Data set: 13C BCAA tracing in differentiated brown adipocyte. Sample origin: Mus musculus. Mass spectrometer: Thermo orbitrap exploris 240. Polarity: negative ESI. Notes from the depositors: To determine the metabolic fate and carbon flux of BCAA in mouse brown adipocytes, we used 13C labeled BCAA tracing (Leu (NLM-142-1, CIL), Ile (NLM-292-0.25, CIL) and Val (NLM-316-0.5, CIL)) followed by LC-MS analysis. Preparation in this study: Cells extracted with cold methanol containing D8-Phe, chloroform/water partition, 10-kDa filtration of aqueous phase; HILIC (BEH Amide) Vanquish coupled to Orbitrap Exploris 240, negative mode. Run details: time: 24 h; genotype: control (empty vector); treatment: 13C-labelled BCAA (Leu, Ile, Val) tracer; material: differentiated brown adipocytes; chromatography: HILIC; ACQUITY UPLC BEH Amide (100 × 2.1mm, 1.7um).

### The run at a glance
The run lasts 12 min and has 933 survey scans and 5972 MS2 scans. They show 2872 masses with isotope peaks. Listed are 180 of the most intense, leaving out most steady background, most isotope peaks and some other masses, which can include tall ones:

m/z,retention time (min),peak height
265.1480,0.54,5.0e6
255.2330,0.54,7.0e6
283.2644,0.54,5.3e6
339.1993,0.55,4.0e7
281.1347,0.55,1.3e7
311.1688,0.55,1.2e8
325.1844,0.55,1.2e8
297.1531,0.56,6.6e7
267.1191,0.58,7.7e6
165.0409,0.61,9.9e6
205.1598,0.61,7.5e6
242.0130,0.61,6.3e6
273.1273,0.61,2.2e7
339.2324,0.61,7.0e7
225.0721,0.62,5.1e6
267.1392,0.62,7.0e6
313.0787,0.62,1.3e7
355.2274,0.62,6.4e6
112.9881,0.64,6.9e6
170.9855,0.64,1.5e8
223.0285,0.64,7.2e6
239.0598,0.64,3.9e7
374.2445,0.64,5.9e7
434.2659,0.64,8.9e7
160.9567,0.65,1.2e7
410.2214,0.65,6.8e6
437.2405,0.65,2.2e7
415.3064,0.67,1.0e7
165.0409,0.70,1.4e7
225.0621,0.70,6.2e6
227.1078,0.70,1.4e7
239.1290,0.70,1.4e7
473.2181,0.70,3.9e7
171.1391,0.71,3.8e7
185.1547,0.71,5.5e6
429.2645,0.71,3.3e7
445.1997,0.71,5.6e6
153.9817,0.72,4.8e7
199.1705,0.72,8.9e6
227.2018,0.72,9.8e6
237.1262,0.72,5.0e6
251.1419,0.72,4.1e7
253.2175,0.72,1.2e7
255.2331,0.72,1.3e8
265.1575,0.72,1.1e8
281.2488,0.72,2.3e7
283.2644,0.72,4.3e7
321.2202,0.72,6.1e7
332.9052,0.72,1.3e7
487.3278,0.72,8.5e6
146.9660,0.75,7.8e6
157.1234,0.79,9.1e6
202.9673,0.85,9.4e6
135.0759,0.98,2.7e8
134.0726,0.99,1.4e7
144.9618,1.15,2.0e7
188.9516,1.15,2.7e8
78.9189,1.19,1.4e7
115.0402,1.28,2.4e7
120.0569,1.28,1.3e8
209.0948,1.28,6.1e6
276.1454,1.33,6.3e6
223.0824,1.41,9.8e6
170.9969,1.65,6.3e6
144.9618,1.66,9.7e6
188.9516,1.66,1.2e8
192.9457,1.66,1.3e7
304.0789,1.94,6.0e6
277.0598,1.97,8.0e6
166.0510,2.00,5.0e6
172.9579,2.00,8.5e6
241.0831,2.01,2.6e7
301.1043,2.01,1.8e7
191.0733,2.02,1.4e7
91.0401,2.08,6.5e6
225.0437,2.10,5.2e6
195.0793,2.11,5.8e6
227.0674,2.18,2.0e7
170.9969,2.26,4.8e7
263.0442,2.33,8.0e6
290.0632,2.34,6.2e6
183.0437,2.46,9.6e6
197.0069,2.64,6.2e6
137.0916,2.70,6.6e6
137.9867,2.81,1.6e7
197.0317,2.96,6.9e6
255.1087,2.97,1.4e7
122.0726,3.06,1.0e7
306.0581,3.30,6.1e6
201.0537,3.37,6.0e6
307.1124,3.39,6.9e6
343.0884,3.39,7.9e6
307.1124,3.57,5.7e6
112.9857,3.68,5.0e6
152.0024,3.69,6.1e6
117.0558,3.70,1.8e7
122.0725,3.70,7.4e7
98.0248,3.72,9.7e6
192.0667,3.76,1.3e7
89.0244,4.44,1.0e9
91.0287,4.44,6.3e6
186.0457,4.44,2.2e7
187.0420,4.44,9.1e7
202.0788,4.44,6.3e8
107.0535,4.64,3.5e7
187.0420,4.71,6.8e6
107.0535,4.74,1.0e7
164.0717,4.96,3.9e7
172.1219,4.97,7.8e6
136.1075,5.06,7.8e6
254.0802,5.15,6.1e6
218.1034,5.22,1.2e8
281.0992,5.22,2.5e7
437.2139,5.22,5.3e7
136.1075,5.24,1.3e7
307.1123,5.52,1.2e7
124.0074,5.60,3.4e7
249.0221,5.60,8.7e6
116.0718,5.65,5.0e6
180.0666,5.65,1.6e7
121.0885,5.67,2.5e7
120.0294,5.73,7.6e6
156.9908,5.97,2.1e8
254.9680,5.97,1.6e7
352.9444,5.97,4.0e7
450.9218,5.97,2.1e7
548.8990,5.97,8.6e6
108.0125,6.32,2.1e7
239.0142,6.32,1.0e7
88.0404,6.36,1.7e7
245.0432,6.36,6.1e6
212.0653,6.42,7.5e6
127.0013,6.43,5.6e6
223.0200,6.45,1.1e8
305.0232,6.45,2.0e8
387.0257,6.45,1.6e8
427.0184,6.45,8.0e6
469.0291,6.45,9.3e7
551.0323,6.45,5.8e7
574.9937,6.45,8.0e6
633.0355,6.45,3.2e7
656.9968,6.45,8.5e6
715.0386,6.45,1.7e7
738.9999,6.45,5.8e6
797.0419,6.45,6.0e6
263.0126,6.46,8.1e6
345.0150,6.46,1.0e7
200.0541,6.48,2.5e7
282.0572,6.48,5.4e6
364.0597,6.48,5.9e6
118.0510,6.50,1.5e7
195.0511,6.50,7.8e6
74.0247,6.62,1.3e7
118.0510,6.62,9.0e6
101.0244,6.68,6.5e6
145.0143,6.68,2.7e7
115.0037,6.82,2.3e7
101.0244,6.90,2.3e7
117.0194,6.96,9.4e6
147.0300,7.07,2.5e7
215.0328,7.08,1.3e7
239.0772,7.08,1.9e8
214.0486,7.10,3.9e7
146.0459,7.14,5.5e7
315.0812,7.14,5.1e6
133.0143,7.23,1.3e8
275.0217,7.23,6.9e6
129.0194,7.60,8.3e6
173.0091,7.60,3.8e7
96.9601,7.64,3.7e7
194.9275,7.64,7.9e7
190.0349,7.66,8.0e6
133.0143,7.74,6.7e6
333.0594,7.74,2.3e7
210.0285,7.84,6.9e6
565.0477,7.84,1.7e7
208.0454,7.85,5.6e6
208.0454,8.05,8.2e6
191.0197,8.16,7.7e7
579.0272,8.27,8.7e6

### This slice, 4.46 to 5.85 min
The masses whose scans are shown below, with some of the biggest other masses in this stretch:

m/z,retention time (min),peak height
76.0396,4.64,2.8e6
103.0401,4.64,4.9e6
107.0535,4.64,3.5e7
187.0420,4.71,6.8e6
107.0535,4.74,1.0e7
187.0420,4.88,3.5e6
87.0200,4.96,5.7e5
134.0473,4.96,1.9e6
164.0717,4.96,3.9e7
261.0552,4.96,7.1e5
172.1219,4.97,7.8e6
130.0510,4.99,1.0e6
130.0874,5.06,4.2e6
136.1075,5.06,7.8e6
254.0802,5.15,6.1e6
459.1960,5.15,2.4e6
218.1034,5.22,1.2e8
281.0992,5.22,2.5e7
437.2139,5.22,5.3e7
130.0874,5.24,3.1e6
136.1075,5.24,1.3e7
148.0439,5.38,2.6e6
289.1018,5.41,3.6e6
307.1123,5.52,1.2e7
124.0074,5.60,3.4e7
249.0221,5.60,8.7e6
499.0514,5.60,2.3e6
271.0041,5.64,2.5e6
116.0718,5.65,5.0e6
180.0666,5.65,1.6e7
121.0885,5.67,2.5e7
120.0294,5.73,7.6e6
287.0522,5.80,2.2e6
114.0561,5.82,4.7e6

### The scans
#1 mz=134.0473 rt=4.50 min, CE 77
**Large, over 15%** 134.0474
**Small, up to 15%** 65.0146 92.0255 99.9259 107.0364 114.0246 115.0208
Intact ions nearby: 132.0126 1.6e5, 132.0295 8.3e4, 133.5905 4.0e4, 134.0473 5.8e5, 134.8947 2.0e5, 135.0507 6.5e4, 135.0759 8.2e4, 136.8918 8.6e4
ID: C5H5N5, seen as [M-H]-; assigned to Adenine, Nc1nc[nH]c2ncnc1-2. (p = 0.93).
Ranked candidates for C5H5N5 [M-H]-: Adenine, Nc1nc[nH]c2ncnc1-2 0.93; none of these 0.07

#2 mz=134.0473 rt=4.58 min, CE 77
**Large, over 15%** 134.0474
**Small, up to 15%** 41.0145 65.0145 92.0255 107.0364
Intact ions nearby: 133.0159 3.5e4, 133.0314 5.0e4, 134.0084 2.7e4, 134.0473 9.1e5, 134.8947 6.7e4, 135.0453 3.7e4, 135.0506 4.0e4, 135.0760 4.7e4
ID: C5H5N5, seen as [M-H]-; assigned to Adenine, Nc1nc[nH]c2ncnc1-2. (p = 0.95).
Ranked candidates for C5H5N5 [M-H]-: Adenine, Nc1nc[nH]c2ncnc1-2 0.95; none of these 0.05

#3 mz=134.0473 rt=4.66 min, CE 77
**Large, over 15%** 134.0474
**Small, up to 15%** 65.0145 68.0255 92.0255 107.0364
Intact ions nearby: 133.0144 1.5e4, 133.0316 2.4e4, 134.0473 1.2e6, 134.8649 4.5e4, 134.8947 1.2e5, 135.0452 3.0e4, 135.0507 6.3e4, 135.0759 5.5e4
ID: C5H5N5, seen as [M-H]-; assigned to Adenine, Nc1nc[nH]c2ncnc1-2. (p = 0.95).
Ranked candidates for C5H5N5 [M-H]-: Adenine, Nc1nc[nH]c2ncnc1-2 0.95; none of these 0.05

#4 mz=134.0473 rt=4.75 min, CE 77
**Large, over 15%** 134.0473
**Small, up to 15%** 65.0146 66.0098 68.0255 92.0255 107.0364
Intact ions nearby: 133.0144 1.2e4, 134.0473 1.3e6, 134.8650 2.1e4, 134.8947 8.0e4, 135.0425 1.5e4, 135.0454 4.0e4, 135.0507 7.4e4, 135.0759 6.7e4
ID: C5H5N5, seen as [M-H]-; assigned to Adenine, Nc1nc[nH]c2ncnc1-2. (p = 0.95).
Ranked candidates for C5H5N5 [M-H]-: Adenine, Nc1nc[nH]c2ncnc1-2 0.95; none of these 0.05

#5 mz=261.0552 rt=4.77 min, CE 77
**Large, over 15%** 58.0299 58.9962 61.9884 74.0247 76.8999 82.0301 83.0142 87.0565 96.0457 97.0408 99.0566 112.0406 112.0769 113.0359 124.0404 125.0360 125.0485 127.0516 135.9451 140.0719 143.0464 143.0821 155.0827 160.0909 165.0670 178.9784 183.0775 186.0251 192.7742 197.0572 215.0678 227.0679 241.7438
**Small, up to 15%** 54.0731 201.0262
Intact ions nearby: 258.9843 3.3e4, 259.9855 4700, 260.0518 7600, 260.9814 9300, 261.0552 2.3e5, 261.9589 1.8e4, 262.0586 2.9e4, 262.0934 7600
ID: Ion formula C9H13N2O5S-; adduct and structure open. (p = 1.00)

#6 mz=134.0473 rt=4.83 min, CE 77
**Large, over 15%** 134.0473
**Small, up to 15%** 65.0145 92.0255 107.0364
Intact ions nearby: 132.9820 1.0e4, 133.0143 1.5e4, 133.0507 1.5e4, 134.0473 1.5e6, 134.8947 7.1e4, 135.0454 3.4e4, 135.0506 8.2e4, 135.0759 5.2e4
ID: C5H5N5, seen as [M-H]-; assigned to Adenine, Nc1nc[nH]c2ncnc1-2. (p = 0.95).
Ranked candidates for C5H5N5 [M-H]-: Adenine, Nc1nc[nH]c2ncnc1-2 0.95; none of these 0.05

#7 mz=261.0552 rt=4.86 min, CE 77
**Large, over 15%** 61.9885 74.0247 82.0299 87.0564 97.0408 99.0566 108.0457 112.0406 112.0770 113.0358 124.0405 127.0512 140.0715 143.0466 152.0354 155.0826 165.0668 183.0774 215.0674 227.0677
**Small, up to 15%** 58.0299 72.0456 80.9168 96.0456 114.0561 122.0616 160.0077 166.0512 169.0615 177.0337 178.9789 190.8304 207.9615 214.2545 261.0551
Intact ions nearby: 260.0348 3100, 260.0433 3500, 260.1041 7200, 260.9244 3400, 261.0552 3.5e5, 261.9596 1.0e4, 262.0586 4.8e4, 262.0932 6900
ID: Ion formula C9H13N2O5S-; adduct and structure open. (p = 1.00)

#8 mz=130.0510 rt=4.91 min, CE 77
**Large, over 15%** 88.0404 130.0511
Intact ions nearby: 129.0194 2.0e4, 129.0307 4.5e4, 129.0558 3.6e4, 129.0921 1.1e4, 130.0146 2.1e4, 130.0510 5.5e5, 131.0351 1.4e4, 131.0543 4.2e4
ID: Ion formula C5H8NO3-; adduct and structure open. (p = 1.00) Likely class: Carboxylic acids and derivatives.

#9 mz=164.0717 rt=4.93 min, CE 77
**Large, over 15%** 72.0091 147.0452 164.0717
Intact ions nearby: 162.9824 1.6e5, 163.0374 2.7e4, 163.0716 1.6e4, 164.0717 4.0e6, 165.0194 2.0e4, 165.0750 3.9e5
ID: C9H11NO2, seen as [M-H]-; assigned to Phenylalanine, NC(Cc1ccccc1)C(=O)O. (p = 0.97).
Ranked candidates for C9H11NO2 [M-H]-: Phenylalanine, NC(Cc1ccccc1)C(=O)O 0.97; none of these 0.03

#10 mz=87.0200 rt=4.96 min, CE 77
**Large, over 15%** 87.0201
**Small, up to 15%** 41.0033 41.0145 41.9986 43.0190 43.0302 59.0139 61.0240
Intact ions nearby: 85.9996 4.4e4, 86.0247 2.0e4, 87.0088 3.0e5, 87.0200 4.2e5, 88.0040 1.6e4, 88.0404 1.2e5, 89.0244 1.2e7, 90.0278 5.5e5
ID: Ion formula C2H3N2O2-; adduct and structure open. (p = 0.99)

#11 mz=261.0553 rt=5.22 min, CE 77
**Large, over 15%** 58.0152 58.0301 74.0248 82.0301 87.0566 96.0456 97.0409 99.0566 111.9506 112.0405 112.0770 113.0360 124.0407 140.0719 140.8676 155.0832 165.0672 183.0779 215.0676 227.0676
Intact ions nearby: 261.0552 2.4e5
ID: C9H13N2O5S-; most likely C9H14N2O5S as [M-H]-. No structure assigned. (p = 0.97). Likely class: Carboxylic acids and derivatives.
Ranked candidates for C9H14N2O5S [M-H]-: O=CCCC(=O)NC(CS)C(=O)NCC(=O)O (in silico) 0.18; none of these 0.82

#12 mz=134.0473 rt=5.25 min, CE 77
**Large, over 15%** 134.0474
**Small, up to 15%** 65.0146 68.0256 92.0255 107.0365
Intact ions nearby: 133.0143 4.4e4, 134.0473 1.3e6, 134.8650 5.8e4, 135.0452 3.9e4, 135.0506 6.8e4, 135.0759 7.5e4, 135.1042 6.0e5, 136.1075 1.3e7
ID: Ion formula C5H4N5-; adduct and structure open. (p = 1.00)

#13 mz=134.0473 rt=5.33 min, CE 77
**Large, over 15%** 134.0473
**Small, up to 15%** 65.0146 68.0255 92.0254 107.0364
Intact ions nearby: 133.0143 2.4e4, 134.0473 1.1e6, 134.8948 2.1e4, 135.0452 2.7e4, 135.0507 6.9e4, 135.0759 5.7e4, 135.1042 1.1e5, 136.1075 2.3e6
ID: C5H5N5, seen as [M-H]-; assigned to Adenine, Nc1nc[nH]c2ncnc1-2. (p = 0.95).
Ranked candidates for C5H5N5 [M-H]-: Adenine, Nc1nc[nH]c2ncnc1-2 0.95; none of these 0.05

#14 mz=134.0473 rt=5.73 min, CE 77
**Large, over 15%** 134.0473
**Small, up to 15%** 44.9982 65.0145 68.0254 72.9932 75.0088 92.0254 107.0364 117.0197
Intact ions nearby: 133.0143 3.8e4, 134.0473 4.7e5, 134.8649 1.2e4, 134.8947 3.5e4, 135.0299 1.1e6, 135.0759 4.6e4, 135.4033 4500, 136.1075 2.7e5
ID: Ion formula C5H4N5-; adduct and structure open. (p = 1.00)

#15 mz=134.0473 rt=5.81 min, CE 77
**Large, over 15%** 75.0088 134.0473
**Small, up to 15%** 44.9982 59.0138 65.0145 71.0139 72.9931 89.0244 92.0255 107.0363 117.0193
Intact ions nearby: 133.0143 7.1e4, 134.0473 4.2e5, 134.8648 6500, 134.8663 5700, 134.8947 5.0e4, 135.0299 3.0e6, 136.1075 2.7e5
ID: Ion formula C5H4N5-; adduct and structure open.

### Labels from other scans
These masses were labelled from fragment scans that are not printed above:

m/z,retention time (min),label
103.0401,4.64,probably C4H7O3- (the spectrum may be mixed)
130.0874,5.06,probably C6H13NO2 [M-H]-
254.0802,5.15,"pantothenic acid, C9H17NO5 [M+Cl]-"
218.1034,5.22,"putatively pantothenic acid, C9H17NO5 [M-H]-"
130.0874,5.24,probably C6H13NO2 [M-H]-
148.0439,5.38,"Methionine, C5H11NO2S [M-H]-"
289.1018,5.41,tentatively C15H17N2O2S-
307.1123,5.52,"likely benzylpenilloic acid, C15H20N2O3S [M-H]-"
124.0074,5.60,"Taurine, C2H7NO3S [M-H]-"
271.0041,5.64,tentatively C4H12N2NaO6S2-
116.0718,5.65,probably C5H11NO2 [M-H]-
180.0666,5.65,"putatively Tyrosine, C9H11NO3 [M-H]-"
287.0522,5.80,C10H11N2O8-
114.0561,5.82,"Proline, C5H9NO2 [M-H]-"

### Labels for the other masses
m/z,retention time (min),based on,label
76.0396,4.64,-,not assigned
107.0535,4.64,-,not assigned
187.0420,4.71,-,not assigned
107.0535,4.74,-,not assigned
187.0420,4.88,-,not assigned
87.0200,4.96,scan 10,C2H3N2O2-
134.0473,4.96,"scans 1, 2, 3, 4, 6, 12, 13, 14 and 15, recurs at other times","Adenine, C5H5N5 [M-H]- (perhaps background, or a peak's tail)"
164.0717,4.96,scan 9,"Phenylalanine, C9H11NO2 [M-H]-"
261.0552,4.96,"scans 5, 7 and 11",probably C9H14N2O5S [M-H]-
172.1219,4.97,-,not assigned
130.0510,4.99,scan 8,C5H8NO3-
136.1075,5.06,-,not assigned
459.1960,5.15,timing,probably [2M+Na-2H]- of the molecule that gives 254.0802 (pantothenic acid)
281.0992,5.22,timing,probably [M+NO3]- of the molecule that gives 218.1034 (putatively pantothenic acid)
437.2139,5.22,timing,probably [2M-H]- of the molecule that gives 218.1034 (putatively pantothenic acid)
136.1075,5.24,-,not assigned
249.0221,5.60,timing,probably [2M-H]- of the molecule that gives 124.0074 (Taurine)
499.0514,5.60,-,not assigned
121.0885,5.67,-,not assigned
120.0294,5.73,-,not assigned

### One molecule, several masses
- At 5.15 min, 2 masses probably come from one molecule, pantothenic acid (C9H17NO5): 254.0802 [M+Cl]- and 459.1960 [2M+Na-2H]-.
- At 5.22 min, 3 masses probably come from one molecule, putatively pantothenic acid (C9H17NO5): 218.1034 [M-H]-, 281.0992 [M+NO3]- and 437.2139 [2M-H]-.
- At 5.60 min, 2 masses probably come from one molecule, Taurine (C2H7NO3S): 124.0074 [M-H]- and 249.0221 [2M-H]-.